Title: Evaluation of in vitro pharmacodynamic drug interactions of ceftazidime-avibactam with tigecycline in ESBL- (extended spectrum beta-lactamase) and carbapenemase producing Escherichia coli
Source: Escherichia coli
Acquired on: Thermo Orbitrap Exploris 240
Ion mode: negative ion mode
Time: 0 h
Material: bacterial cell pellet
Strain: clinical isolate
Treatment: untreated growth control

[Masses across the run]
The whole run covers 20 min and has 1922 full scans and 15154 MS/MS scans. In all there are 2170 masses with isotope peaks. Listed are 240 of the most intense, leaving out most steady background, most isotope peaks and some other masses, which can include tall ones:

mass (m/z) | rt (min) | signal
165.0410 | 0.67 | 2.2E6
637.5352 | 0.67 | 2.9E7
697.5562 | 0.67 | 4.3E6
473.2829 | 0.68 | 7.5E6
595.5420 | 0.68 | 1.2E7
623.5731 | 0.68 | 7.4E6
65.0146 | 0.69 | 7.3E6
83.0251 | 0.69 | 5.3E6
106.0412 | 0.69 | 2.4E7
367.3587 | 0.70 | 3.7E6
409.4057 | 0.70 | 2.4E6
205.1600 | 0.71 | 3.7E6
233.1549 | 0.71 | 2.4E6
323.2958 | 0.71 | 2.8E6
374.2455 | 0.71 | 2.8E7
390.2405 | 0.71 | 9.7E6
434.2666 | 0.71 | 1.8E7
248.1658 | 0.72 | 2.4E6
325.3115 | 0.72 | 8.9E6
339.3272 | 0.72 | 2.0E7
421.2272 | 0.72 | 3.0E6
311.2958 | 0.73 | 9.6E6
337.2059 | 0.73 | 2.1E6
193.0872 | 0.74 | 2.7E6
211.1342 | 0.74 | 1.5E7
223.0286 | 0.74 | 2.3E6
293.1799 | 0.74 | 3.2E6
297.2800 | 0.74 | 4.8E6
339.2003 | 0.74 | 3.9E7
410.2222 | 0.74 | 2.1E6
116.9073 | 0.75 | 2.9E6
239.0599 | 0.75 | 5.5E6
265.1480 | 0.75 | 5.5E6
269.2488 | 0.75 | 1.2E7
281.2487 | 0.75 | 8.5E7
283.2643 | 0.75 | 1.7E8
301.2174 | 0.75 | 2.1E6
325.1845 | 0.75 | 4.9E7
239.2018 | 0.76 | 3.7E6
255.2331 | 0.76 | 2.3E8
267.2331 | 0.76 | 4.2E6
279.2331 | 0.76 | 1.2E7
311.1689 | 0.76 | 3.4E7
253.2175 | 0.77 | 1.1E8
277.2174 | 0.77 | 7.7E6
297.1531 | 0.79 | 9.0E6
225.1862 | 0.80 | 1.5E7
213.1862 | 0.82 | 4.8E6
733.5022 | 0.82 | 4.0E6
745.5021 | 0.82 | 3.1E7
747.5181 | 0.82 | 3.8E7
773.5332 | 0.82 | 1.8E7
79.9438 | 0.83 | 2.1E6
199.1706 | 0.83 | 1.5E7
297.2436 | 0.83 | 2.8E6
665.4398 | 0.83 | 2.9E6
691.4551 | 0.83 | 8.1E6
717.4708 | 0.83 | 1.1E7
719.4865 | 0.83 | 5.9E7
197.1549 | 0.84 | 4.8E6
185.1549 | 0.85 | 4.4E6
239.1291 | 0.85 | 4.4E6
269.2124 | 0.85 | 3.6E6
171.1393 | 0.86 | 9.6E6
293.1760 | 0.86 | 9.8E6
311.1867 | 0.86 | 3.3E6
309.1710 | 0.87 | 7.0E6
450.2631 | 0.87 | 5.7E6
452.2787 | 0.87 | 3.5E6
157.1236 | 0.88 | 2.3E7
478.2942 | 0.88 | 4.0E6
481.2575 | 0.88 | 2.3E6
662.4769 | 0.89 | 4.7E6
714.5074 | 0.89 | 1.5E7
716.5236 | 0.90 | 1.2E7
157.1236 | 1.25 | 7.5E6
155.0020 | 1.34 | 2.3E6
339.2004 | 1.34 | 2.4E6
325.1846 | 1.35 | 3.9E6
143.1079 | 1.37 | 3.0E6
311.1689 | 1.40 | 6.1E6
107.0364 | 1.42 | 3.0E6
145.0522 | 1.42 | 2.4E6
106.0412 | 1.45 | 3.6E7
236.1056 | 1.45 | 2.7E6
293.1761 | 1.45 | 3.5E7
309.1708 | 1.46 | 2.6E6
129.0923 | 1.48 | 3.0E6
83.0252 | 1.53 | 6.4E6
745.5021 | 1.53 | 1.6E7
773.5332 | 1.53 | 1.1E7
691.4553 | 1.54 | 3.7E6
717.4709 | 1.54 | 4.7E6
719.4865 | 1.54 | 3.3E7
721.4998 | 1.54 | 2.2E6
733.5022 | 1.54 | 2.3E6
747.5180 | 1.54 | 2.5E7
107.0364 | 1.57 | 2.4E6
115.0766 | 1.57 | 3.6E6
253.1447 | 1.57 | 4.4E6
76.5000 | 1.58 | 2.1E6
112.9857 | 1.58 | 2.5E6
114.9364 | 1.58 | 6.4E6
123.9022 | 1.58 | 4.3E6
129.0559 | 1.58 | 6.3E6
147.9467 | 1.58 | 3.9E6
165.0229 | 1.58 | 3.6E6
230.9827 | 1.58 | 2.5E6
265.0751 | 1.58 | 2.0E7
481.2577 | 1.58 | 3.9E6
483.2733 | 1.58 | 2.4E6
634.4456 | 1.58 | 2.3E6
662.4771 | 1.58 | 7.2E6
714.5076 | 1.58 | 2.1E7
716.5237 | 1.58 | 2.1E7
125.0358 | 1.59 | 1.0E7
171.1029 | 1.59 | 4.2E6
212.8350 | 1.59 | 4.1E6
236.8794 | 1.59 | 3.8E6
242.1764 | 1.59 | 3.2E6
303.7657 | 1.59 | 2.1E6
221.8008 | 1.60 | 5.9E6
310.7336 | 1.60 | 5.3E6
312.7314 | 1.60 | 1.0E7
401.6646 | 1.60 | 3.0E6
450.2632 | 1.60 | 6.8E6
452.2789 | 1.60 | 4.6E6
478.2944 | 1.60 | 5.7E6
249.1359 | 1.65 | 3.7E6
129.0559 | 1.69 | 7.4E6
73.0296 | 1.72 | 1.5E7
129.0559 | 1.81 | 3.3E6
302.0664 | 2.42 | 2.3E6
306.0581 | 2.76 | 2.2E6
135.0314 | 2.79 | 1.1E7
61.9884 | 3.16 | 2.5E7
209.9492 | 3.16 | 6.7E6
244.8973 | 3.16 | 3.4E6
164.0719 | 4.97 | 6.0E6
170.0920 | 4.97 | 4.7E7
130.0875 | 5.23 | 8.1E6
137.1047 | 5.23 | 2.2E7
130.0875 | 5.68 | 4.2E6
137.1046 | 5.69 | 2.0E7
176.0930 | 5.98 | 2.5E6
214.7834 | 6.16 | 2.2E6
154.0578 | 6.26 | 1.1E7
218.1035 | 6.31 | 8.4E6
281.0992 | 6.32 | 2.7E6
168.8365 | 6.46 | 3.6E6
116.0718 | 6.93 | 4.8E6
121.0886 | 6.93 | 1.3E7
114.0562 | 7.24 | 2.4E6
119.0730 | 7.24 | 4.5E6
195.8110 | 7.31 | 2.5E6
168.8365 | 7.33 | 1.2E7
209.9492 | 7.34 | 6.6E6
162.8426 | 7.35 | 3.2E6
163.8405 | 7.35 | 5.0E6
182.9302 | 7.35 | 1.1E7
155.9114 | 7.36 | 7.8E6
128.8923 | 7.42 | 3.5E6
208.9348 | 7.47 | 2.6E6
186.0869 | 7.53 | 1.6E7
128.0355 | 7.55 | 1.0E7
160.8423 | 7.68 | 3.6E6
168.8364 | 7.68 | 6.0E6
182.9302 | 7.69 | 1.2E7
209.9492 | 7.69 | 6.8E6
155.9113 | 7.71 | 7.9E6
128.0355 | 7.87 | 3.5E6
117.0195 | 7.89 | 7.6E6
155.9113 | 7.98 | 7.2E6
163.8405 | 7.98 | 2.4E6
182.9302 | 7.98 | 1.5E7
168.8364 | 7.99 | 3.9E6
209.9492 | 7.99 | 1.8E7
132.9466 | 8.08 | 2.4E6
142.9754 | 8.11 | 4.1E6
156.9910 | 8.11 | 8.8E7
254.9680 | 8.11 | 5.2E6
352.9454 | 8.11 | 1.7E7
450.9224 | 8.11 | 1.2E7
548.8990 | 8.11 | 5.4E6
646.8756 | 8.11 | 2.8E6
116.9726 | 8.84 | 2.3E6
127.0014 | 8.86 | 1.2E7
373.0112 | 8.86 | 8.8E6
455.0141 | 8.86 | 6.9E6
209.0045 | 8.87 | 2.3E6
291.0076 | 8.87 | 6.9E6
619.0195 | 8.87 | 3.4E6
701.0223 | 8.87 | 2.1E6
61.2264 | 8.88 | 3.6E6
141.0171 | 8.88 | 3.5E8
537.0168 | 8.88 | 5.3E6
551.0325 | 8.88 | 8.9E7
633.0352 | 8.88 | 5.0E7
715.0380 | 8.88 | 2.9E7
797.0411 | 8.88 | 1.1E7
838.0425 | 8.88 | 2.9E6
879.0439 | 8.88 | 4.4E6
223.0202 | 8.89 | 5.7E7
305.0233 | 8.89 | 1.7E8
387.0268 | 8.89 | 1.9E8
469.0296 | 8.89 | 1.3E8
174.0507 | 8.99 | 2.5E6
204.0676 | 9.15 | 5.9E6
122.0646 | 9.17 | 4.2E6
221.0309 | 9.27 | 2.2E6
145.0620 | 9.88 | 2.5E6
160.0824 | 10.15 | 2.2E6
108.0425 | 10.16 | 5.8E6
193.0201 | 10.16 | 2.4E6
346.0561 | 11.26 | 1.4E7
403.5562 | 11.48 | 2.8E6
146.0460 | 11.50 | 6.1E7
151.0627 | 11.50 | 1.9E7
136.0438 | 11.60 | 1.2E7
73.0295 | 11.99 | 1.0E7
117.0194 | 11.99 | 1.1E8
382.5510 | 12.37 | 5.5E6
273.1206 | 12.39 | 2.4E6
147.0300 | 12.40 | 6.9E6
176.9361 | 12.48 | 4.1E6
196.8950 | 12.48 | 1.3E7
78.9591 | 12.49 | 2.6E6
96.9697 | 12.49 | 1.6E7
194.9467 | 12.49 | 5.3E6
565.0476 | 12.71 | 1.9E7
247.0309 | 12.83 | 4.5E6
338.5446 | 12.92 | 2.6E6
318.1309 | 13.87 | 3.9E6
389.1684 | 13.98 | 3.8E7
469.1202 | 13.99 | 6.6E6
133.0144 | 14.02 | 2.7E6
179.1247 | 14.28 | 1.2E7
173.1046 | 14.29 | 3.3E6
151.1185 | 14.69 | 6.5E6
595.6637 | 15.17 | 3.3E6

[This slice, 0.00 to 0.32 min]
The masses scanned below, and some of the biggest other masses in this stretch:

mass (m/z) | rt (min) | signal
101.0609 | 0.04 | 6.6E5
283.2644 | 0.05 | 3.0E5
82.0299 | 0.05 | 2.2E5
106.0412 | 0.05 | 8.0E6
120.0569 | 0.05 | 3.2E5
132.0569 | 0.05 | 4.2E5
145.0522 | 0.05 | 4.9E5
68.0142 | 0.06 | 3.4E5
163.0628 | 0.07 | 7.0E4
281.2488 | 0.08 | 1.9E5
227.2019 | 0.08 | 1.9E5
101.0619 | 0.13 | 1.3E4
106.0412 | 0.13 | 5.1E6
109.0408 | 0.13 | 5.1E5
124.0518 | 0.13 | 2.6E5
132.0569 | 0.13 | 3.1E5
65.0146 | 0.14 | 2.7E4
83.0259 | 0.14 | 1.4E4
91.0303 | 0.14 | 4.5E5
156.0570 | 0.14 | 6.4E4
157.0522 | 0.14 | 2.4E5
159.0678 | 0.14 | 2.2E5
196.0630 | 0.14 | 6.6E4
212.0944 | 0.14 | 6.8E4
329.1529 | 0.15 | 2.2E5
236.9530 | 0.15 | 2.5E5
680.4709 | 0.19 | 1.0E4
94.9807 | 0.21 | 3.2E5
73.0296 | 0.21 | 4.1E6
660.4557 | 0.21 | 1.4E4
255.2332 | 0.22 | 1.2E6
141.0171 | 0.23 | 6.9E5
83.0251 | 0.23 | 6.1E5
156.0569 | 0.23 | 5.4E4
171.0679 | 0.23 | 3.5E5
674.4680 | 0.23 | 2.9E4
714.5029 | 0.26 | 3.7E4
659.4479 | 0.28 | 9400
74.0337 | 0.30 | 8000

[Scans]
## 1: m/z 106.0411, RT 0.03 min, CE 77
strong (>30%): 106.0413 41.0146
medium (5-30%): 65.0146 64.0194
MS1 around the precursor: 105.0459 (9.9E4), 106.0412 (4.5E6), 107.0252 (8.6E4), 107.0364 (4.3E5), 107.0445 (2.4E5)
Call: Likely formula C5H5N3 ([M-H]-, ion C5H4N3-). Estimated probability 0.90.
Chance of each structure for C5H5N3 [M-H]-: 5-ethynyl-1H-imidazol-2-amine, C#Cc1cnc(N)[nH]1: 0.11; CC(CC#N)=NC#N (in silico): 0.04; other: 0.85
Annotated peaks: m/z 64.0194 C4H2N- loss of CH2N2; m/z 65.0146 C3HN2- loss of C2H3N; m/z 106.0413 C5H4N3- precursor

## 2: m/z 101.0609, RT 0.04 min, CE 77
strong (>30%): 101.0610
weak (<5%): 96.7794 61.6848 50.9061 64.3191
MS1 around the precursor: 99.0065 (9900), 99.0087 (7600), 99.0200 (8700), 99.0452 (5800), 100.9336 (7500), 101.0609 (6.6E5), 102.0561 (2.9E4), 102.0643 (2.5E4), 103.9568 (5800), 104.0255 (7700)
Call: The ion is C5H9O2-. A better scan would help confirm this.

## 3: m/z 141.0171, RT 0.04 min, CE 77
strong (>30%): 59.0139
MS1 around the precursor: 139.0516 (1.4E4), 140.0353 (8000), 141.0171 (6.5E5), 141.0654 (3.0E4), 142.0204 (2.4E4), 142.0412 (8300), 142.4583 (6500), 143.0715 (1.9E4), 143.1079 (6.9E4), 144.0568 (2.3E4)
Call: Best ion formula, uncertain: C4H6NaO4-. This ion alone may not settle the call. Estimated probability 0.80.
Annotated peaks: m/z 59.0139 C2H3O2- loss of C2H3NaO2

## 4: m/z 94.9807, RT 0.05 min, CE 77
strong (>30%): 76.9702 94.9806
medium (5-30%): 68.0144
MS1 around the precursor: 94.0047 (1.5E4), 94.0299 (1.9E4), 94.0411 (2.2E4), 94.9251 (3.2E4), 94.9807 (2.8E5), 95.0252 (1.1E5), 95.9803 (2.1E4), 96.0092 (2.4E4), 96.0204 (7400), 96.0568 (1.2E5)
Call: The ion is CH3O3S-. A better scan would help confirm this. Estimated probability 0.98.
Chance of each structure for CH4O3S [M-H]-: Methanesulfonic acid, CS(=O)(=O)O: 0.22; C=S(=O)(O)O: 0.05; hydroxymethanesulfinic acid, O=S(O)CO: 0.03; other: 0.70
Annotated peaks: m/z 76.9702 CHO2S- loss of H2O; m/z 94.9806 CH3O3S- precursor

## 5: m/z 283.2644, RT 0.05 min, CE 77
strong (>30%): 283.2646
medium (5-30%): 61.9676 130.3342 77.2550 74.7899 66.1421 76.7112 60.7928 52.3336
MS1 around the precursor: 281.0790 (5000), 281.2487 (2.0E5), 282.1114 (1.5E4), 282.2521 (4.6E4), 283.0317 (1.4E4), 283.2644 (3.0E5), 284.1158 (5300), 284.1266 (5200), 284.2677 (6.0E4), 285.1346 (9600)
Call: The ion is C18H35O2-. A better scan would help confirm this.

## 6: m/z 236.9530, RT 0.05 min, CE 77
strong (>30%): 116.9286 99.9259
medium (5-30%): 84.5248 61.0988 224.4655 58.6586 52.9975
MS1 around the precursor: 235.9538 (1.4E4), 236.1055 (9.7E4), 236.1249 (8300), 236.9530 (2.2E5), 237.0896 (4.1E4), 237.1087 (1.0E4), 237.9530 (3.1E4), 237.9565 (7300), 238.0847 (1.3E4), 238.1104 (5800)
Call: Reads as inorganic or metal-containing ion. A better scan would help confirm this. Estimated probability 0.78.

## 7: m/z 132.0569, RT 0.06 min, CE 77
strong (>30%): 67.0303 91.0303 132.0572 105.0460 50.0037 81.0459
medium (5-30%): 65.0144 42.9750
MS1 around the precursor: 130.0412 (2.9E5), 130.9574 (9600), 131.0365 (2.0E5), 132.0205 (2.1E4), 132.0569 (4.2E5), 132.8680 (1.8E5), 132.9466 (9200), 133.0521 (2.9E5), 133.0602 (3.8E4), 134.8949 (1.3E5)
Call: Likely formula C7H7N3 ([M-H]-, ion C7H6N3-). Estimated probability 0.99.
Chance of each structure for C7H7N3 [M-H]-: imidazo[1,2-a]pyridin-5-amine, Nc1cccc2nccn12: 0.09; 1-(1H-pyrrol-2-yl)imidazole, c1c[nH]c(-n2ccnc2)c1: 0.08; 1-(1H-pyrrol-3-yl)imidazole, c1cn(-c2cc[nH]c2)cn1: 0.03; other: 0.80
Annotated peaks: m/z 50.0037 C3N- loss of C4H6N2; m/z 65.0144 C3HN2- loss of C4H5N; m/z 67.0303 C3H3N2- loss of C4H3N; m/z 91.0303 C5H3N2- loss of C2H3N; m/z 105.0460 C6H5N2- loss of HCN; m/z 132.0572 C7H6N3- precursor

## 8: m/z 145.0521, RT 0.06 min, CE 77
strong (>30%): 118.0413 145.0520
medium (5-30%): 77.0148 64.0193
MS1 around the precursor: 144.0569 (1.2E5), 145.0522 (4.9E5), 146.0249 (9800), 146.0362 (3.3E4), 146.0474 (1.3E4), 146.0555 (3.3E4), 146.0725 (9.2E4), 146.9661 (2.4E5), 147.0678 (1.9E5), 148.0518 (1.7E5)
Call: Likely formula C7H6N4 ([M-H]-, ion C7H5N4-). Estimated probability 0.99.
Annotated peaks: m/z 64.0193 C4H2N- loss of C3H3N3; m/z 77.0148 C4HN2- loss of C3H4N2; m/z 118.0413 C6H4N3- loss of HCN; m/z 145.0520 C7H5N4- precursor

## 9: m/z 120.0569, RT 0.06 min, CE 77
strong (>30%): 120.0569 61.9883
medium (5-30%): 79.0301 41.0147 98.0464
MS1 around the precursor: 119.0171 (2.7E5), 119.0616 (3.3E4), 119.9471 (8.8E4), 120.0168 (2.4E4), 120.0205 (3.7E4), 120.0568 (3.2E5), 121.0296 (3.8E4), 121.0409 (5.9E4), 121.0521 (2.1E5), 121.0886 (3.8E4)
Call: The ion is C6H6N3-.

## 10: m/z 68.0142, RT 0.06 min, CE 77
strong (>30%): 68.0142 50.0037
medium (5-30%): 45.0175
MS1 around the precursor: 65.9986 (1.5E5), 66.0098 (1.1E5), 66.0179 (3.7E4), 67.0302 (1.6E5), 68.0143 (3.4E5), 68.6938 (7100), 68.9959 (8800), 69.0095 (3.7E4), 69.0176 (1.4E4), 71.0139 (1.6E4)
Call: Likely formula C3H3NO ([M-H]-, ion C3H2NO-). A better scan would help confirm this. Estimated probability 0.83.
Annotated peaks: m/z 50.0037 C3N- loss of H2O; m/z 68.0142 C3H2NO- precursor

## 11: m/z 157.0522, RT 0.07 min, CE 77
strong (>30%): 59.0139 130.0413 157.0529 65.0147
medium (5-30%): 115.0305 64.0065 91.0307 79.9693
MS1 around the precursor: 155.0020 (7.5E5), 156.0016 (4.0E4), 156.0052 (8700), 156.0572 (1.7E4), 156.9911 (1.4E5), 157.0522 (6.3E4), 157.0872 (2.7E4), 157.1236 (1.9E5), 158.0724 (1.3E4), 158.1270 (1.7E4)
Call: Likely formula C8H6N4 ([M-H]-, ion C8H5N4-). Estimated probability 0.91. The spectrum may be mixed.
Chance of each structure for C8H6N4 [M-H]-: [3-(cyanoamino)phenyl]cyanamide, N#CNc1cccc(NC#N)c1: 0.05; [2-(cyanoamino)phenyl]cyanamide, N#CNc1ccccc1NC#N: 0.05; quinoxaline-2,3-diimine, N=C1N=c2ccccc2=NC1=N: 0.05; [4-(cyanoamino)phenyl]cyanamide, N#CNc1ccc(NC#N)cc1: 0.04; other: 0.81
Annotated peaks: m/z 64.0065 C3N2-•; m/z 65.0147 C3HN2- loss of C5H4N2; m/z 91.0307 C5H3N2- loss of C3H2N2; m/z 130.0413 C7H4N3- loss of HCN; m/z 157.0529 C8H5N4- precursor

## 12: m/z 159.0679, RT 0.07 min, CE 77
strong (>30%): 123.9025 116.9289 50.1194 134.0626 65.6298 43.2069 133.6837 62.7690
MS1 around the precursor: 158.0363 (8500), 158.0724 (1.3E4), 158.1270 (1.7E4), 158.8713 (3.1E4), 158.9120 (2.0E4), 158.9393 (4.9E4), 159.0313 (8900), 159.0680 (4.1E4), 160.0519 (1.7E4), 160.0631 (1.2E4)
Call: The ion is C8H7N4-. A better scan would help confirm this. Some main peaks are unassigned, so the spectrum may be mixed. The spectrum may be mixed.

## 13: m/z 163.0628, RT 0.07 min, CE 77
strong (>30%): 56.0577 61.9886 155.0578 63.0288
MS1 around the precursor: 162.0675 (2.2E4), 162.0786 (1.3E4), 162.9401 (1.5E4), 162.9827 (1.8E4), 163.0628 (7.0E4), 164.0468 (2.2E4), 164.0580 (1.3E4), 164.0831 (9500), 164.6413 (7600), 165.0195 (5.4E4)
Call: The ion is C7H7N4O-. A better scan would help confirm this. Some main peaks are unassigned, so the spectrum may be mixed.

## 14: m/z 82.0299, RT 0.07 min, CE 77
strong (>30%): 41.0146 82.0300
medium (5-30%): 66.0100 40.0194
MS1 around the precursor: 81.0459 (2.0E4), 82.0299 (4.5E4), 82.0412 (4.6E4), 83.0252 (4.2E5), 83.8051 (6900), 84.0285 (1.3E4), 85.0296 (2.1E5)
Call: The ion is C4H4NO-. Possibly formed in the source. The spectrum may be mixed.

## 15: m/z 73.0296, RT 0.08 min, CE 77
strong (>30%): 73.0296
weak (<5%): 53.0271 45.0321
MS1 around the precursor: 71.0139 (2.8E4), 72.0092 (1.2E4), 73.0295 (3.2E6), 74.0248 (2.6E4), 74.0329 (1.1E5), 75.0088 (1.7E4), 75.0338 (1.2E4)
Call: Best ion formula, uncertain: C3H5O2-. A better scan would help confirm this.

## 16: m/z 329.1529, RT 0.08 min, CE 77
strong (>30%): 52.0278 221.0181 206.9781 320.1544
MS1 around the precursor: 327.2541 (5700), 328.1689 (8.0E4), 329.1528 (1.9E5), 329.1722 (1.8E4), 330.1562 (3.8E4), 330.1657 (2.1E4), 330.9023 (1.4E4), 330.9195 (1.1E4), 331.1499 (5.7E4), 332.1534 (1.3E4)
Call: The ion is C17H26ClO4-. This ion alone may not settle the call. Some main peaks are unassigned, so the spectrum may be mixed.

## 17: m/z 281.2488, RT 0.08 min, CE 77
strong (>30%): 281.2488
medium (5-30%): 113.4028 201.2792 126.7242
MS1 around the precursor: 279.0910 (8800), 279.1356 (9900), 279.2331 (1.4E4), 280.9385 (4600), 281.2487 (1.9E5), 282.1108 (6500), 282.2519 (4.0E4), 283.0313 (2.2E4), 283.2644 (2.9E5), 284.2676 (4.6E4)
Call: The ion is C18H33O2-. A better scan would help confirm this.

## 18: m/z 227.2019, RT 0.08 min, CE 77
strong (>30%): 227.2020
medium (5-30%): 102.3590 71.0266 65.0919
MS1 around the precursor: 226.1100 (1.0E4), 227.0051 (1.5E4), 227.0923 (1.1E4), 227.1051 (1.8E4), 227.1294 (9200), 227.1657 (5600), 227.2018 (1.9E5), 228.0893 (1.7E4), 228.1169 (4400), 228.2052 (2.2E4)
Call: The ion is C14H27O2-. A better scan would help confirm this.

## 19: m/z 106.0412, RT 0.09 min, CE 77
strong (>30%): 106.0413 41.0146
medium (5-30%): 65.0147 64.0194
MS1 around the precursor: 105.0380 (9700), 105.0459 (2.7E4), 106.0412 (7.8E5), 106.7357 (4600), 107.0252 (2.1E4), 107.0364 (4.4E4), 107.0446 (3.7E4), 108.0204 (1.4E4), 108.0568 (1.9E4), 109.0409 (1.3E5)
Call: Likely formula C5H5N3 ([M-H]-, ion C5H4N3-). Estimated probability 0.90.
Chance of each structure for C5H5N3 [M-H]-: 5-ethynyl-1H-imidazol-2-amine, C#Cc1cnc(N)[nH]1: 0.11; CC(CC#N)=NC#N (in silico): 0.04; other: 0.85
Annotated peaks: m/z 64.0194 C4H2N- loss of CH2N2; m/z 65.0147 C3HN2- loss of C2H3N; m/z 106.0413 C5H4N3- precursor

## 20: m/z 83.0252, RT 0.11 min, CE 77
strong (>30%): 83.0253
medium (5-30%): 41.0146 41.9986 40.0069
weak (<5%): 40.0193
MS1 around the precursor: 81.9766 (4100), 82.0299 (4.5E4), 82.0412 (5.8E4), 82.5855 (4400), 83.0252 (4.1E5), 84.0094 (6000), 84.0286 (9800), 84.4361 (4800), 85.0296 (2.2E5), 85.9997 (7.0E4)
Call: Likely formula C3H4N2O ([M-H]-, ion C3H3N2O-). Estimated probability 0.98.
Chance of each structure for C3H4N2O [M-H]-: N-cyanoacetamide, CC(=O)NC#N: 0.25; other: 0.75
Annotated peaks: m/z 40.0193 C2H2N- loss of HNCO; m/z 41.9986 CNO- loss of C2H3N; m/z 83.0253 C3H3N2O- precursor

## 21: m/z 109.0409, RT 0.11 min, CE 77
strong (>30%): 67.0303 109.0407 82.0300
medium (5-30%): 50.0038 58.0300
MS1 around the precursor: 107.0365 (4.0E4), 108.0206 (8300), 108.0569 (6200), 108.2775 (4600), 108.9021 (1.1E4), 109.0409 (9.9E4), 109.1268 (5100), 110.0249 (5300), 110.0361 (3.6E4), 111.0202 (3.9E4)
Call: Likely formula C5H6N2O ([M-H]-, ion C5H5N2O-). Estimated probability 0.99.
Chance of each structure for C5H6N2O [M-H]-: N-[(Z)-2-cyanoethenyl]acetamide, CC(=O)NC=CC#N: 0.36; N-(1-cyanoethenyl)acetamide, C=C(C#N)NC(C)=O: 0.12; 1-Acetylimidazole, CC(=O)n1ccnc1: 0.04; other: 0.48
Annotated peaks: m/z 50.0038 C3N- loss of C2H5NO; m/z 67.0303 C3H3N2- loss of C2H2O; m/z 82.0300 C4H4NO- loss of HCN; m/z 109.0407 C5H5N2O- precursor

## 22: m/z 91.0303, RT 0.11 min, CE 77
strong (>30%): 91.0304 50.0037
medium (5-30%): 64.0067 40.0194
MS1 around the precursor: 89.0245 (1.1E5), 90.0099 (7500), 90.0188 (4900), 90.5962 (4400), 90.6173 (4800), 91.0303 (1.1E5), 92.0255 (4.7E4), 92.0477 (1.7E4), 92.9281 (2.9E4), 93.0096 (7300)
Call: The ion is C5H3N2-. Estimated probability 1.00.
Annotated peaks: m/z 50.0037 C3N- loss of C2H3N; m/z 64.0067 C3N2-•; m/z 91.0304 C5H3N2- precursor

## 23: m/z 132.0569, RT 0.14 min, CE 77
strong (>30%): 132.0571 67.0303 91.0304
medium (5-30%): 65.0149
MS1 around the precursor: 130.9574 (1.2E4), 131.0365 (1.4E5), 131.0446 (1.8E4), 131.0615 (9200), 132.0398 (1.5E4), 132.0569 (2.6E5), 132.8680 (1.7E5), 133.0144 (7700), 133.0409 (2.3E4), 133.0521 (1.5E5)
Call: Likely formula C7H7N3 ([M-H]-, ion C7H6N3-). Estimated probability 0.98.
Annotated peaks: m/z 65.0149 C3HN2- loss of C4H5N; m/z 67.0303 C3H3N2- loss of C4H3N; m/z 91.0304 C5H3N2- loss of C2H3N; m/z 132.0571 C7H6N3- precursor

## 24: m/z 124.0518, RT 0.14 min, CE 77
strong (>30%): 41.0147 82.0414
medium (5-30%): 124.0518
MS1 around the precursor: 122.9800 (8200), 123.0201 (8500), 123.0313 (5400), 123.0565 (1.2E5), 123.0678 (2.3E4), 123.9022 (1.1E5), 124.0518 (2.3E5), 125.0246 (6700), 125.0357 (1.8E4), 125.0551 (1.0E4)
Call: Likely formula C5H7N3O ([M-H]-, ion C5H6N3O-). Estimated probability 0.93.
Annotated peaks: m/z 82.0414 C3H4N3- loss of C2H2O; m/z 124.0518 C5H6N3O- precursor

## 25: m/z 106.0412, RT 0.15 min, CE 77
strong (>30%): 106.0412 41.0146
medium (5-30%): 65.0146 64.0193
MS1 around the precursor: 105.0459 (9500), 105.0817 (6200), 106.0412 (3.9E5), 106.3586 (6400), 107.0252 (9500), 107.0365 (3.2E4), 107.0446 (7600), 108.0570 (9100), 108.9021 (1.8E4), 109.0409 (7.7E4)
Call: Likely formula C5H5N3 ([M-H]-, ion C5H4N3-). Estimated probability 0.90.
Chance of each structure for C5H5N3 [M-H]-: 5-ethynyl-1H-imidazol-2-amine, C#Cc1cnc(N)[nH]1: 0.11; CC(CC#N)=NC#N (in silico): 0.04; other: 0.85
Annotated peaks: m/z 64.0193 C4H2N- loss of CH2N2; m/z 65.0146 C3HN2- loss of C2H3N; m/z 106.0412 C5H4N3- precursor

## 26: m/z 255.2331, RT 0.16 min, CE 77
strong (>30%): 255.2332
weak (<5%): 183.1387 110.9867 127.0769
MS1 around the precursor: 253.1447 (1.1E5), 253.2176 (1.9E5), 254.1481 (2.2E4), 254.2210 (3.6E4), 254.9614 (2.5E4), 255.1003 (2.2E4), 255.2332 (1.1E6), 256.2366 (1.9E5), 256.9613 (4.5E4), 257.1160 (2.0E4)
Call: The ion is C16H31O2-. Estimated probability 1.00.
Annotated peaks: m/z 127.0769 C7H11O2-; m/z 183.1387 C11H19O2- loss of C5H12; m/z 255.2332 C16H31O2- precursor

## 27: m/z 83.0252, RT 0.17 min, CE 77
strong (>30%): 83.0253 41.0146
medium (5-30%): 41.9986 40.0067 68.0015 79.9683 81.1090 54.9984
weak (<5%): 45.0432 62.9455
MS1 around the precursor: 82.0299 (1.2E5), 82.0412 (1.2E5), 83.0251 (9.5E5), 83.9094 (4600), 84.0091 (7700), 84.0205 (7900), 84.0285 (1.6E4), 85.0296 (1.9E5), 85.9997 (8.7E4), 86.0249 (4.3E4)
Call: Likely formula C3H4N2O ([M-H]-, ion C3H3N2O-). Estimated probability 0.93.
Chance of each structure for C3H4N2O [M-H]-: N-cyanoacetamide, CC(=O)NC#N: 0.19; other: 0.81
Annotated peaks: m/z 41.9986 CNO- loss of C2H3N; m/z 68.0015 C2N2O-•; m/z 83.0253 C3H3N2O- precursor

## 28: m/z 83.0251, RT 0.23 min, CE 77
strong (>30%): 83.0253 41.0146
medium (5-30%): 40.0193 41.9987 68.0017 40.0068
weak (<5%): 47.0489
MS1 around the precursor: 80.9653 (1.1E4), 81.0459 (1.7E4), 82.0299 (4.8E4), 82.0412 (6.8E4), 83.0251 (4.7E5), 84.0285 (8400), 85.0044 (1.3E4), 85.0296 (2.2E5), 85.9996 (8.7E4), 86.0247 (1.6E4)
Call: The ion is C3H3N2O-. Estimated probability 1.00.
Annotated peaks: m/z 40.0193 C2H2N- loss of HNCO; m/z 41.9987 CNO- loss of C2H3N; m/z 68.0017 C2N2O-•; m/z 83.0253 C3H3N2O- precursor

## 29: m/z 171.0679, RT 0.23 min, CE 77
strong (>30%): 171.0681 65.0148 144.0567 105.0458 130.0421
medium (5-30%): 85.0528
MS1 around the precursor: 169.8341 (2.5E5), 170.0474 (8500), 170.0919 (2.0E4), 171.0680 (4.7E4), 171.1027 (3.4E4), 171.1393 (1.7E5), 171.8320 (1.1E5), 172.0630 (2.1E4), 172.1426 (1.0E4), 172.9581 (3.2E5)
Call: Likely formula C9H8N4 ([M-H]-, ion C9H7N4-). Estimated probability 0.96.
Chance of each structure for C9H8N4 [M-H]-: 2,2-dimethylpropane-1,1,3,3-tetracarbonitrile, CC(C)(C(C#N)C#N)C(C#N)C#N: 0.16; 2-ethylpropane-1,1,3,3-tetracarbonitrile, CCC(C(C#N)C#N)C(C#N)C#N: 0.16; other: 0.68
Annotated peaks: m/z 65.0148 C3HN2-; m/z 105.0458 C6H5N2- loss of C3H2N2; m/z 130.0421 C7H4N3- loss of C2H3N; m/z 144.0567 C8H6N3- loss of HCN; m/z 171.0681 C9H7N4- precursor

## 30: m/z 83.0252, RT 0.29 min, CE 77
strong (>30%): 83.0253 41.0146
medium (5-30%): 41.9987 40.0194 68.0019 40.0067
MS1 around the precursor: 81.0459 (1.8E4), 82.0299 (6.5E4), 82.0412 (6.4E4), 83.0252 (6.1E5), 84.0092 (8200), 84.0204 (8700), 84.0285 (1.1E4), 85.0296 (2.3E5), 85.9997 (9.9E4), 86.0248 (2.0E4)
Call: The ion is C3H3N2O-. Estimated probability 1.00.
Annotated peaks: m/z 40.0194 C2H2N- loss of HNCO; m/z 41.9987 CNO- loss of C2H3N; m/z 68.0019 C2N2O-•; m/z 83.0253 C3H3N2O- precursor

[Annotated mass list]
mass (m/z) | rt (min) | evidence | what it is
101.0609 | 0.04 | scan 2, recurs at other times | probably C5H9O2- (perhaps background, or a peak's tail)
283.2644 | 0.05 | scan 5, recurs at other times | probably C18H35O2- (perhaps background, or a peak's tail)
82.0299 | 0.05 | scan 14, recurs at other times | probably C4H4NO- (the spectrum may be mixed) (perhaps background, or a peak's tail)
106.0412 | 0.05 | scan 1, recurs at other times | probably C5H5N3 [M-H]- (perhaps background, or a peak's tail)
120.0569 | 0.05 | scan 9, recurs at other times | probably C6H6N3- (perhaps background, or a peak's tail)
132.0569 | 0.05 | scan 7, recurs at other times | probably C7H7N3 [M-H]- (perhaps background, or a peak's tail)
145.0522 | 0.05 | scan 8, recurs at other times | probably C7H6N4 [M-H]- (perhaps background, or a peak's tail)
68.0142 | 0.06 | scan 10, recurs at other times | probably C3H3NO [M-H]- (perhaps background, or a peak's tail)
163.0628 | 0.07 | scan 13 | probably C7H7N4O- (the spectrum may be mixed)
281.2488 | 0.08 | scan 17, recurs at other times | probably C18H33O2- (perhaps background, or a peak's tail)
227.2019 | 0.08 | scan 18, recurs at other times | probably C14H27O2- (perhaps background, or a peak's tail)
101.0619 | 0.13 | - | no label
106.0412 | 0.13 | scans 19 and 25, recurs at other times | probably C5H5N3 [M-H]- (perhaps background, or a peak's tail)
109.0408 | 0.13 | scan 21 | probably C5H6N2O [M-H]-
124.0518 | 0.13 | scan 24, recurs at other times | probably C5H7N3O [M-H]- (perhaps background, or a peak's tail)
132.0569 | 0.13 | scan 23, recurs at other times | probably C7H7N3 [M-H]- (perhaps background, or a peak's tail)
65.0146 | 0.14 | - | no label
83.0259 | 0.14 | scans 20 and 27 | probably C3H4N2O [M-H]-
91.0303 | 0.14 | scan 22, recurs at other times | C5H3N2- (perhaps background, or a peak's tail)
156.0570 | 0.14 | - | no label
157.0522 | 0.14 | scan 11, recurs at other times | probably C8H6N4 [M-H]- (the spectrum may be mixed) (perhaps background, or a peak's tail)
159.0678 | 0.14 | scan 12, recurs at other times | probably C8H7N4- (the spectrum may be mixed) (perhaps background, or a peak's tail)
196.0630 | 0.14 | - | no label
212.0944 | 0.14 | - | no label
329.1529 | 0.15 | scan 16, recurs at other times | probably C17H26ClO4- (the spectrum may be mixed) (perhaps background, or a peak's tail)
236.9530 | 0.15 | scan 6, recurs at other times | probably an inorganic or metal-containing ion (perhaps background, or a peak's tail)
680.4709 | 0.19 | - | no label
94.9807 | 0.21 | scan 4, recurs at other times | probably CH3O3S- (perhaps background, or a peak's tail)
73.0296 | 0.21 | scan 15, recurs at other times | tentatively C3H5O2- (perhaps background, or a peak's tail)
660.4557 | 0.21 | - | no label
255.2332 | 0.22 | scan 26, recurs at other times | C16H31O2- (perhaps background, or a peak's tail)
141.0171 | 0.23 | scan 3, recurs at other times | tentatively C4H6NaO4- (perhaps background, or a peak's tail)
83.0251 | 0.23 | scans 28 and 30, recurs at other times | C3H3N2O- (perhaps background, or a peak's tail)
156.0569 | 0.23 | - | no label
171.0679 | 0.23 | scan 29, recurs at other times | probably C9H8N4 [M-H]- (perhaps background, or a peak's tail)
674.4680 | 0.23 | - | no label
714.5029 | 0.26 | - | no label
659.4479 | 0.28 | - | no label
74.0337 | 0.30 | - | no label